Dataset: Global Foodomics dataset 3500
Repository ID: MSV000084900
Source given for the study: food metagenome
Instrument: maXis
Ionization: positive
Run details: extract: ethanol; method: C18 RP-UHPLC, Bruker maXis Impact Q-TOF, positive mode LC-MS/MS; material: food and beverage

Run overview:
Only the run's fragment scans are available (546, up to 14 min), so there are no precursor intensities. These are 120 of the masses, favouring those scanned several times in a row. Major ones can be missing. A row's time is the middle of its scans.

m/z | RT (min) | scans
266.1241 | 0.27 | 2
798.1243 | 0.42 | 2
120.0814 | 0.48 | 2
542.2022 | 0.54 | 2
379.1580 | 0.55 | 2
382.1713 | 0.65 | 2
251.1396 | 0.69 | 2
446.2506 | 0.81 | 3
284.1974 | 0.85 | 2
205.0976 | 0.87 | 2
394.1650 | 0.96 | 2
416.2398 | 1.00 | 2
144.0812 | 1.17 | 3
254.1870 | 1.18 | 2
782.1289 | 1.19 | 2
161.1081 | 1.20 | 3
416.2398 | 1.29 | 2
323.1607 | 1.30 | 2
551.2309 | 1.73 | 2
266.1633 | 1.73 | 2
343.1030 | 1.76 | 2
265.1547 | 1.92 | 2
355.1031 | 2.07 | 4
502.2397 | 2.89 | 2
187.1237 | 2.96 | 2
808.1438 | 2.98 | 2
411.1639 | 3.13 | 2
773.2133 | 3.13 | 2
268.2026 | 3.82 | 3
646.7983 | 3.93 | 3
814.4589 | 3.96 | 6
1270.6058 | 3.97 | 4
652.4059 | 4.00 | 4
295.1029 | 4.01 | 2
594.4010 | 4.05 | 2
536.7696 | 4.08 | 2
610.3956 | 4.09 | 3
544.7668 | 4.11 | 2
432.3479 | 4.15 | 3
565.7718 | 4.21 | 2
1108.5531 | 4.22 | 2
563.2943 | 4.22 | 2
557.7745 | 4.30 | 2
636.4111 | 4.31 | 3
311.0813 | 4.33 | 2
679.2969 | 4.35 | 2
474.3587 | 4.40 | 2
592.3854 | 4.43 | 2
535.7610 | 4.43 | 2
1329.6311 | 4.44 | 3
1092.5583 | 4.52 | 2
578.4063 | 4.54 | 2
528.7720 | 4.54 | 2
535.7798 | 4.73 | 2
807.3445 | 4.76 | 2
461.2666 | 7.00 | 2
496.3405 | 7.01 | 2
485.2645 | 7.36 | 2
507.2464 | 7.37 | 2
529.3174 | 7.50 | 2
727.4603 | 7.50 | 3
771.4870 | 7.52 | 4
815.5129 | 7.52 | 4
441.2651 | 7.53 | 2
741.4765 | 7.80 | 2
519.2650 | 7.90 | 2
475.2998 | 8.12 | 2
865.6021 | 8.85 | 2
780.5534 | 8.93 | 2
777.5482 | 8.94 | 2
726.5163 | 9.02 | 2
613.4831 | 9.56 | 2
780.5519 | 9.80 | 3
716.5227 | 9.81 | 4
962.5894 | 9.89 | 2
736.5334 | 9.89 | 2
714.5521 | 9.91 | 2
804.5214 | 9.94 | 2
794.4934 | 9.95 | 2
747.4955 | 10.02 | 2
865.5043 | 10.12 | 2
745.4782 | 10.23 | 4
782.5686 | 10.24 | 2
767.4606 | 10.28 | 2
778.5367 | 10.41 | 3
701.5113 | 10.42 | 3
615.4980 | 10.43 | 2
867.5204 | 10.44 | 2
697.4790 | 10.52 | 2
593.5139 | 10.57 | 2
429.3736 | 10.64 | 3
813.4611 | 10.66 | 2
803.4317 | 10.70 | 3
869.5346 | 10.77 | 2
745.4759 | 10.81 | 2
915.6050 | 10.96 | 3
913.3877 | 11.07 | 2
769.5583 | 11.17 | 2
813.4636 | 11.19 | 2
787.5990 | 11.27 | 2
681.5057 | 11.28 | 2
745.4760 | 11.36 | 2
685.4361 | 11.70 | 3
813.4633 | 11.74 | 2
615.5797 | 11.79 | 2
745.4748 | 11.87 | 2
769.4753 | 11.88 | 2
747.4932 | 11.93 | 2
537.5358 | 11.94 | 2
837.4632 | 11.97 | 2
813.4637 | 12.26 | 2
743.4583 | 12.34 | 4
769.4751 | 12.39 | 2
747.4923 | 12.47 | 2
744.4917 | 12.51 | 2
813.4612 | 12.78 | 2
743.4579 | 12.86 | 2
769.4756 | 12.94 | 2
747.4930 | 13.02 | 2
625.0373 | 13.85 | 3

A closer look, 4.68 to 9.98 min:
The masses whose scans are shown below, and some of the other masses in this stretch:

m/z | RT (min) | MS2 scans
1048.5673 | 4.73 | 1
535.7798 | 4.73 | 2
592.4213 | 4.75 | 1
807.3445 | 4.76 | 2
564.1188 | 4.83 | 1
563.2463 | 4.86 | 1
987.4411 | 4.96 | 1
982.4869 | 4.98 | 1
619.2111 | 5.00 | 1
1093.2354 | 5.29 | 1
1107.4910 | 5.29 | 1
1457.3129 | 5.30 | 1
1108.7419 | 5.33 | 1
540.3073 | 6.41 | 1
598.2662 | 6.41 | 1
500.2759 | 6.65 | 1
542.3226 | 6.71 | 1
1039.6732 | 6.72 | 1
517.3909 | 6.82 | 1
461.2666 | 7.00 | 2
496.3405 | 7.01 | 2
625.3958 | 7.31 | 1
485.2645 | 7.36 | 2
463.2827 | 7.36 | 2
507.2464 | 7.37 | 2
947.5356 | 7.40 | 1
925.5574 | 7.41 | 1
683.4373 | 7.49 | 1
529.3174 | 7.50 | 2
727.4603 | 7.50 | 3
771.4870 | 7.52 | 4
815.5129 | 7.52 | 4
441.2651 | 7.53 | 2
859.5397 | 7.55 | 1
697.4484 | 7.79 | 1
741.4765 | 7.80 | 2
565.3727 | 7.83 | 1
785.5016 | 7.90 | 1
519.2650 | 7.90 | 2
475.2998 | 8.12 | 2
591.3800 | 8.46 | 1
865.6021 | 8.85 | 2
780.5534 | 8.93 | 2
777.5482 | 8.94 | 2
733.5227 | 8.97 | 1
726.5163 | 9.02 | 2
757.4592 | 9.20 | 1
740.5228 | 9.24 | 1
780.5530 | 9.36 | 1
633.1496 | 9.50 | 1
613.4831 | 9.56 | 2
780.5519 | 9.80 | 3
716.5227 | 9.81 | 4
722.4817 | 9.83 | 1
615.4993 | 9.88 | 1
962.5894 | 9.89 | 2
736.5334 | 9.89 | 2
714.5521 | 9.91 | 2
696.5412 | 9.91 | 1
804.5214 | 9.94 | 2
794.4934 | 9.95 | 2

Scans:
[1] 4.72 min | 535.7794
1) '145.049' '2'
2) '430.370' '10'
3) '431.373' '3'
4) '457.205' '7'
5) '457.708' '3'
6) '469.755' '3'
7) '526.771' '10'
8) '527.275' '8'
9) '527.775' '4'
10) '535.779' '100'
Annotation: No annotation.

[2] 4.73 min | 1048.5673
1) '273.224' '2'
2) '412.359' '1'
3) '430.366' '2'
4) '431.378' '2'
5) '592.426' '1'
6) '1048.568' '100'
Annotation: Ion C51H86NO21+, likely [M+H]+ of C51H85NO21; structure open. Class: Steroids and steroid derivatives. This scan alone may not settle the call.

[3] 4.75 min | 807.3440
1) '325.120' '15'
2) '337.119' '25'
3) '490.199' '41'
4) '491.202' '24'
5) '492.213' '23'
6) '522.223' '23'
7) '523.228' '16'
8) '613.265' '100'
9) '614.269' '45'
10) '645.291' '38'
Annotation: [M+H]+ of C41H50N4O13; a weak lead is C=CC1=C(C)C(Cc2[nH]c(C3c4[nH]c(Cc5[nH]c(C=O)c(C)c5CCOC5OC(CO)C(O)C(O)C5O)c(C)c4C(=O)C3C(=O)OC)c(CCC(=O)O)c2C)NC1=O or something close to it. Class: Tetrapyrroles and derivatives.

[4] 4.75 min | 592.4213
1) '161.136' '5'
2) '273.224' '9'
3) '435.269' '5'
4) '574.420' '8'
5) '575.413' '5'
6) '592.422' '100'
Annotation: Tentative composition C34H58NO7+.

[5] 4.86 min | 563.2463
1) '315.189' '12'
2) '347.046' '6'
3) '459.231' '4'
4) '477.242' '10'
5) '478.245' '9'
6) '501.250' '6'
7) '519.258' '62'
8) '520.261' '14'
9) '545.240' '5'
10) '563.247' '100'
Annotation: Ion C27H40NaO11+, likely [M+Na]+ of C27H40O11; structure open. This scan alone may not settle the call.

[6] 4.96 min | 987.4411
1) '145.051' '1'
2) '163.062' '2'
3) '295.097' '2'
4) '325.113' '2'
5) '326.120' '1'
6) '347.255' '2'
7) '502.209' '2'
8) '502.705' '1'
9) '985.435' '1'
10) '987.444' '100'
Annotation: The ion is C45H72NaO22+. This ion alone may not settle the call.

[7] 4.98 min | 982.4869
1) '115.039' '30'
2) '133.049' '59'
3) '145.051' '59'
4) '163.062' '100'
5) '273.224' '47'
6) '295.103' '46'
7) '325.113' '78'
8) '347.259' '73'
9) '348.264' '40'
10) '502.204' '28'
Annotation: The ion is C45H76NO22+.

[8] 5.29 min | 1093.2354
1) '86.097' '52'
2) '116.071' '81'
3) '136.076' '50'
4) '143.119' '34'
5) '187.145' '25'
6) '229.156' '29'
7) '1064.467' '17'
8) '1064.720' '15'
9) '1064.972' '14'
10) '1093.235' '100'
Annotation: By mass alone: 143.119 C7H15N2O+, 116.071 C5H10NO2+, 86.097 C5H12N+. Commonly read as 86.097 (leucine or isoleucine immonium), though other structures fit.

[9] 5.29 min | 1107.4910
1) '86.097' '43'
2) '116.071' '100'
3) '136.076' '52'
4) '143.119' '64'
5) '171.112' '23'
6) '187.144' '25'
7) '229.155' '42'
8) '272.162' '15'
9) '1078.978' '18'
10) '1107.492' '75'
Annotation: By mass alone: 143.119 C7H15N2O+, 136.076 C8H10NO+, 116.071 C5H10NO2+, 86.097 C5H12N+. Commonly read as 136.076 (tyrosine immonium), 86.097 (leucine or isoleucine immonium), though other structures fit.

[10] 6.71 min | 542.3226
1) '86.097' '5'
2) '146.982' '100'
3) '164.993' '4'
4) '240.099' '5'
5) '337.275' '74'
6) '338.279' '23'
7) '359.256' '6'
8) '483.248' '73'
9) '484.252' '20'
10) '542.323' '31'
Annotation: Ion C26H50NNaO7P+, likely [M+Na]+ of C26H50NO7P; structure open. Class: Glycerophospholipids.

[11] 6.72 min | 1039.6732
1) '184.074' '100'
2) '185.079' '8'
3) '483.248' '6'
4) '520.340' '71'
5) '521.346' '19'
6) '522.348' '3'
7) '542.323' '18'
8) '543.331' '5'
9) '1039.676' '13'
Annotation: Appears at about the same time as scan 10, and the two masses fit one molecule, C26H50NO7P, as [M+Na]+ there and [2M+H]+ here. That would make the ion C52H101N2O14P2+.

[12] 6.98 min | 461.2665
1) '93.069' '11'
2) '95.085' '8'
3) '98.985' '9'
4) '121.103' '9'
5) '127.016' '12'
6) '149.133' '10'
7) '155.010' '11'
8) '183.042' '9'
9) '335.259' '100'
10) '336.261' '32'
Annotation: [M+H]+ of C23H41O7P; a weak lead is CCC=CCC=CCC=CCCCCCCCC(=O)OCC(O)COP(=O)(O)OCC or something close to it. Class: Glycerophospholipids. This scan alone may not settle the call.
Possible structures for C23H41O7P [M+H]+ (probability): 0.35 CCC=CCC=CCC=CCCCCCCCC(=O)OCC(O)COP(=O)(O)OCC | 0.03 CCC=CCC=CCC=CCCCCCCCC(=O)OC(CO)COP(=O)(O)OCC (in silico) | 0.62 not listed

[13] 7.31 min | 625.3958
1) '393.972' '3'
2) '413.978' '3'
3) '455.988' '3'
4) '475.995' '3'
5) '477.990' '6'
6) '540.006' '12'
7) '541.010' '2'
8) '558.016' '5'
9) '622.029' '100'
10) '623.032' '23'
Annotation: Tentative composition C32H58NaO10+. This ion alone may not settle the call. Some main peaks are unassigned, so the spectrum may be mixed.

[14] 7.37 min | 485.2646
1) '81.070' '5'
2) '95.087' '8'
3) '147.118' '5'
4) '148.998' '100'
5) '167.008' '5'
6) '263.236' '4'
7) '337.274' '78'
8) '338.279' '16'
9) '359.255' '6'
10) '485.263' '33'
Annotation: [M+Na]+ of C23H43O7P; a weak lead is CCCCCC=CCC=CCCCCCCCC(=O)OCC(O)COP(=O)(O)OCC or something close to it. Class: Glycerophospholipids.
Possible structures for C23H43O7P [M+Na]+ (probability): 0.35 CCCCCC=CCC=CCCCCCCCC(=O)OCC(O)COP(=O)(O)OCC | 0.07 CCCCCC=CCC=CCCCCCCCC(=O)OCC(O)COP(=O)(OC)OC (in silico) | 0.58 not listed

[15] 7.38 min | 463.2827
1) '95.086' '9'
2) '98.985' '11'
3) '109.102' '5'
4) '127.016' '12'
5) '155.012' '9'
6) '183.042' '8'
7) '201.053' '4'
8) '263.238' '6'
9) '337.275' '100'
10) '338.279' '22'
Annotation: Comes out with scan 14, and the two masses fit one molecule, C23H43O7P, as [M+Na]+ there and [M+H]+ here. [M+H]+ of C23H43O7P; a weak lead is CCCCCC=CCC=CCCCCCCCC(=O)OCC(O)COP(=O)(O)OCC or something close to it. Class: Glycerophospholipids.
Possible structures for C23H43O7P [M+H]+ (probability): 0.41 CCCCCC=CCC=CCCCCCCCC(=O)OCC(O)COP(=O)(O)OCC | 0.05 CCCCCC=CCC=CCCCCCCCC(=O)OC(CO)COP(=O)(O)OCC (in silico) | 0.54 not listed

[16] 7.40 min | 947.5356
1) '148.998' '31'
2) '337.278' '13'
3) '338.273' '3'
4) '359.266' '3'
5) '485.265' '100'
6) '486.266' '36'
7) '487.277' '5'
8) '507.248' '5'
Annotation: Tentative composition C46H86NaO14P2+.

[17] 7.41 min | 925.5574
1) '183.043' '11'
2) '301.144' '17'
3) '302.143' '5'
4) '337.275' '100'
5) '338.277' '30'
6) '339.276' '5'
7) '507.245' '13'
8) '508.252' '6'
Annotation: Ion C46H87O14P2+, likely [2M+H]+ of C23H43O7P; structure open. Class: Glycerophospholipids. This ion alone may not settle the call.

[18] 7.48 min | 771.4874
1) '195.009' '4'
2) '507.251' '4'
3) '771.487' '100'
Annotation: Tentative composition C39H72NaO13+. This ion alone may not settle the call.

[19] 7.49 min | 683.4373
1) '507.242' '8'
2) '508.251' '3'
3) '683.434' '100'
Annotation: Tentative composition C35H64NaO11+. This ion alone may not settle the call.

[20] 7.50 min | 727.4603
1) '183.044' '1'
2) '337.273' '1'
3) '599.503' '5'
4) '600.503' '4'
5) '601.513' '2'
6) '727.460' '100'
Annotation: Tentative composition C37H68NaO12+. This ion alone may not settle the call.

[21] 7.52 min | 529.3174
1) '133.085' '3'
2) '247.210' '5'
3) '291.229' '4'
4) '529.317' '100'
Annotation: Tentative composition C26H48NaO9+. What was isolated is the M+2 isotope of that ion.

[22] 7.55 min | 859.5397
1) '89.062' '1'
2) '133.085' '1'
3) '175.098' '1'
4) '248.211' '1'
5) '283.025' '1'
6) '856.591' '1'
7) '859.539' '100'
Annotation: Tentative composition C45H80O13P+. This scan alone may not settle the call.

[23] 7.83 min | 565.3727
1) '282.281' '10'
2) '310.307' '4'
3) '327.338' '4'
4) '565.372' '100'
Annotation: Tentative composition C30H54NaO8+. This ion alone may not settle the call.

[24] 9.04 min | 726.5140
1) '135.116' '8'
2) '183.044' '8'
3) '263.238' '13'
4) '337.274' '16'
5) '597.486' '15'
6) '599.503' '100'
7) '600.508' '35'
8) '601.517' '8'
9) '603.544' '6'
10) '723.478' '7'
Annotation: Candidate ion formulas, none certain: C38H73NNaO10+, score 0.20.

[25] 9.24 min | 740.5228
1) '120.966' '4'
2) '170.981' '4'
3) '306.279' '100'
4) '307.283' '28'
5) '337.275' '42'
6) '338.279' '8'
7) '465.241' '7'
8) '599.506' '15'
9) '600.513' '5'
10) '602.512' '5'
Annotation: [M+H]+ of C41H74NO8P; a weak lead is LNAPE 18:2/N-18:2, CCCCCC=CCC=CCCCCCCCC(=O)NCCOP(=O)(O)OCC(O)COC(=O)CCCCCCCC=CCC=CCCCCC or something close to it. Class: Glycerophospholipids.

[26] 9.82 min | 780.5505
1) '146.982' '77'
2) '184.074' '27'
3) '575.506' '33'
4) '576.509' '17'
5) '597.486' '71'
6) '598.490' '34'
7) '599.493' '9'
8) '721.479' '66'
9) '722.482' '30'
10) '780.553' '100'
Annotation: Ion C42H80NNaO8P+, likely [M+Na]+ of C42H80NO8P; structure open. Class: Glycerophospholipids.

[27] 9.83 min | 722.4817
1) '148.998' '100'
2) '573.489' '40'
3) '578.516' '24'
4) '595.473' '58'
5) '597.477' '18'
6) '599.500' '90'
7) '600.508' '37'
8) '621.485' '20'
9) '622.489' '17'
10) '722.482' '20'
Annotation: Ion C39H71NaO8P+, likely [M+Na]+ of C39H71O8P; structure open. What was isolated is the M+1 isotope of that ion.

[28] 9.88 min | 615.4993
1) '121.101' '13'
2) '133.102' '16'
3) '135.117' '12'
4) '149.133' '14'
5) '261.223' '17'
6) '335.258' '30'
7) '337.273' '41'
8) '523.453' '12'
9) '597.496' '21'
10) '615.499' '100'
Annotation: The ion is C39H67O5+. Class: Glycerolipids.

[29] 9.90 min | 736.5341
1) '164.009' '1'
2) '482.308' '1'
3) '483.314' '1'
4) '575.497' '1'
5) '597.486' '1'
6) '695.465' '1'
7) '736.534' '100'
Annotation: Tentative composition C40H75NNaO9+. This scan alone may not settle the call.

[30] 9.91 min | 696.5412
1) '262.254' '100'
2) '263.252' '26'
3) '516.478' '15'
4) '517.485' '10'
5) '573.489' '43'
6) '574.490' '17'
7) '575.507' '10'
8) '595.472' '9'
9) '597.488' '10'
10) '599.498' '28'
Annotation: A weak lead: HexCer 34:3;O2, C40H73NO8, [M+H]+.

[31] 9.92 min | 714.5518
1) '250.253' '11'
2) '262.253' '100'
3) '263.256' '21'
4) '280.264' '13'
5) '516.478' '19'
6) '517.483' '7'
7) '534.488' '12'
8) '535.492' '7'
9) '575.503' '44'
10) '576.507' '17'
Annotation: A weak lead: HexCer 34:2;O3, C40H75NO9, [M+H]+.

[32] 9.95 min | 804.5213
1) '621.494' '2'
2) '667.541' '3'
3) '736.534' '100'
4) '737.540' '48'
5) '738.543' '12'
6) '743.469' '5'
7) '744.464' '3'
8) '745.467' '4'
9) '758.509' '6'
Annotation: Tentative composition C43H76NNaO9P+. This ion alone may not settle the call.

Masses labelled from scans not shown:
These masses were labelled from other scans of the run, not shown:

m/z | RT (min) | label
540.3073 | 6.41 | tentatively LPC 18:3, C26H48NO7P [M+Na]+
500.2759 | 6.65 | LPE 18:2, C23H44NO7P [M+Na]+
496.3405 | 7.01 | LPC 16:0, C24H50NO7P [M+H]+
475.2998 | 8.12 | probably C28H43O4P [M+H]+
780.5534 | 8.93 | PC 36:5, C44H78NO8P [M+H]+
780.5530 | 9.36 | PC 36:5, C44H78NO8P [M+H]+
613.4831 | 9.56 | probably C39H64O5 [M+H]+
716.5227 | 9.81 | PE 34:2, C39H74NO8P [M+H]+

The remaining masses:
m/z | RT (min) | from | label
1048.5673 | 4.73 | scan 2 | probably C51H85NO21 [M+H]+
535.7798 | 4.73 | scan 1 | not assigned
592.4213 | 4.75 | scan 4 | tentatively C34H58NO7+
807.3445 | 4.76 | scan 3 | tentatively C=CC1=C(C)C(Cc2[nH]c(C3c4[nH]c(Cc5[nH]c(C=O)c(C)c5CCOC5OC(CO)C(O)C(O)C5O)c(C)c4C(=O)C3C(=O)OC)c(CCC(=O)O)c2C)NC1=O or an isomer, C41H50N4O13 [M+H]+
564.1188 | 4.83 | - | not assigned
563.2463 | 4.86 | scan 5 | probably C27H40O11 [M+Na]+
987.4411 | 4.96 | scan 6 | probably C45H72NaO22+
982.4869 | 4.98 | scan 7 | C45H76NO22+
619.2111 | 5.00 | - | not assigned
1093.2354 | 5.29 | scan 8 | not assigned
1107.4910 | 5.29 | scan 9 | not assigned
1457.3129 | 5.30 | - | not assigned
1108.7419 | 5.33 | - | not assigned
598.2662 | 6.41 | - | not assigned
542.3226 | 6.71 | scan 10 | probably C26H50NO7P [M+Na]+
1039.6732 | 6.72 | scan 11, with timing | probably [2M+H]+ of the molecule that gives 542.3226 (C26H50NO7P)
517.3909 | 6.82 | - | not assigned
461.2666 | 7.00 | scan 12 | tentatively CCC=CCC=CCC=CCCCCCCCC(=O)OCC(O)COP(=O)(O)OCC or an isomer, C23H41O7P [M+H]+
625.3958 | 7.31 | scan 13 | tentatively C32H58NaO10+ (the spectrum may be mixed)
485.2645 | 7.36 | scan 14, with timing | probably [M+Na]+ of the molecule that gives 463.2827 (tentatively CCCCCC=CCC=CCCCCCCCC(=O)OCC(O)COP(=O)(O)OCC or an isomer)
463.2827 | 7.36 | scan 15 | tentatively CCCCCC=CCC=CCCCCCCCC(=O)OCC(O)COP(=O)(O)OCC or an isomer, C23H43O7P [M+H]+
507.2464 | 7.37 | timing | probably [M+2Na-H]+ of the molecule that gives 463.2827 (tentatively CCCCCC=CCC=CCCCCCCCC(=O)OCC(O)COP(=O)(O)OCC or an isomer)
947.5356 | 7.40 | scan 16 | tentatively C46H86NaO14P2+
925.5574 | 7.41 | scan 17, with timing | probably [2M+H]+ of the molecule that gives 463.2827 (tentatively CCCCCC=CCC=CCCCCCCCC(=O)OCC(O)COP(=O)(O)OCC or an isomer)
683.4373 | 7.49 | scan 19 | tentatively C35H64NaO11+
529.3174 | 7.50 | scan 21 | perhaps an isotope peak of C26H48NaO9+
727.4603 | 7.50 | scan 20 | tentatively C37H68NaO12+
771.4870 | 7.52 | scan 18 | tentatively C39H72NaO13+
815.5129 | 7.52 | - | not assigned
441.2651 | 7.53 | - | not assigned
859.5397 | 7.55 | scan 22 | tentatively C45H80O13P+
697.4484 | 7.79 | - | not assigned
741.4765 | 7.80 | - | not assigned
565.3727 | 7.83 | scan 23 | tentatively C30H54NaO8+
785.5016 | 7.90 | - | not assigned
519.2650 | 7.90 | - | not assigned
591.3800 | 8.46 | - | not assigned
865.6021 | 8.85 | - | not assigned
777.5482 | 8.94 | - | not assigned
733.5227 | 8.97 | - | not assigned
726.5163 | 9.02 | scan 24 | not assigned
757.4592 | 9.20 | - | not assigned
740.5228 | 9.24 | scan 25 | tentatively LNAPE 18:2/N-18:2 or an isomer, C41H74NO8P [M+H]+
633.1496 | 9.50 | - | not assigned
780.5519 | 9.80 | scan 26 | probably C42H80NO8P [M+Na]+
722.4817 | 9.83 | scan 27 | perhaps an isotope peak of C39H71NaO8P+
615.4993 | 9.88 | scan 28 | C39H67O5+
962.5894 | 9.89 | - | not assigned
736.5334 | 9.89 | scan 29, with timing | probably [M+Na]+ of the molecule that gives 714.5521 (tentatively HexCer 34:2;O3)
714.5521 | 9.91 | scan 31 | tentatively HexCer 34:2;O3, C40H75NO9 [M+H]+
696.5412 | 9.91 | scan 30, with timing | tentatively HexCer 34:3;O2, C40H73NO8 [M+H]+, though it may just be [M+H-H2O]+ of the molecule that gives 714.5521 (tentatively HexCer 34:2;O3)
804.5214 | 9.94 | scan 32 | tentatively C43H76NNaO9P+
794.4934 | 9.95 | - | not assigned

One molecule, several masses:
- At 6.71 min, 2 masses probably come from one molecule, C26H50NO7P: 542.3226 [M+Na]+ and 1039.6732 [2M+H]+.
- At 7.36 min, 4 masses probably come from one molecule, tentatively CCCCCC=CCC=CCCCCCCCC(=O)OCC(O)COP(=O)(O)OCC or an isomer (C23H43O7P): 463.2827 [M+H]+, 485.2645 [M+Na]+, 507.2464 [M+2Na-H]+ and 925.5574 [2M+H]+.
- At 9.91 min, 2 masses probably come from one molecule, tentatively HexCer 34:2;O3 (C40H75NO9): 714.5521 [M+H]+ and 736.5334 [M+Na]+.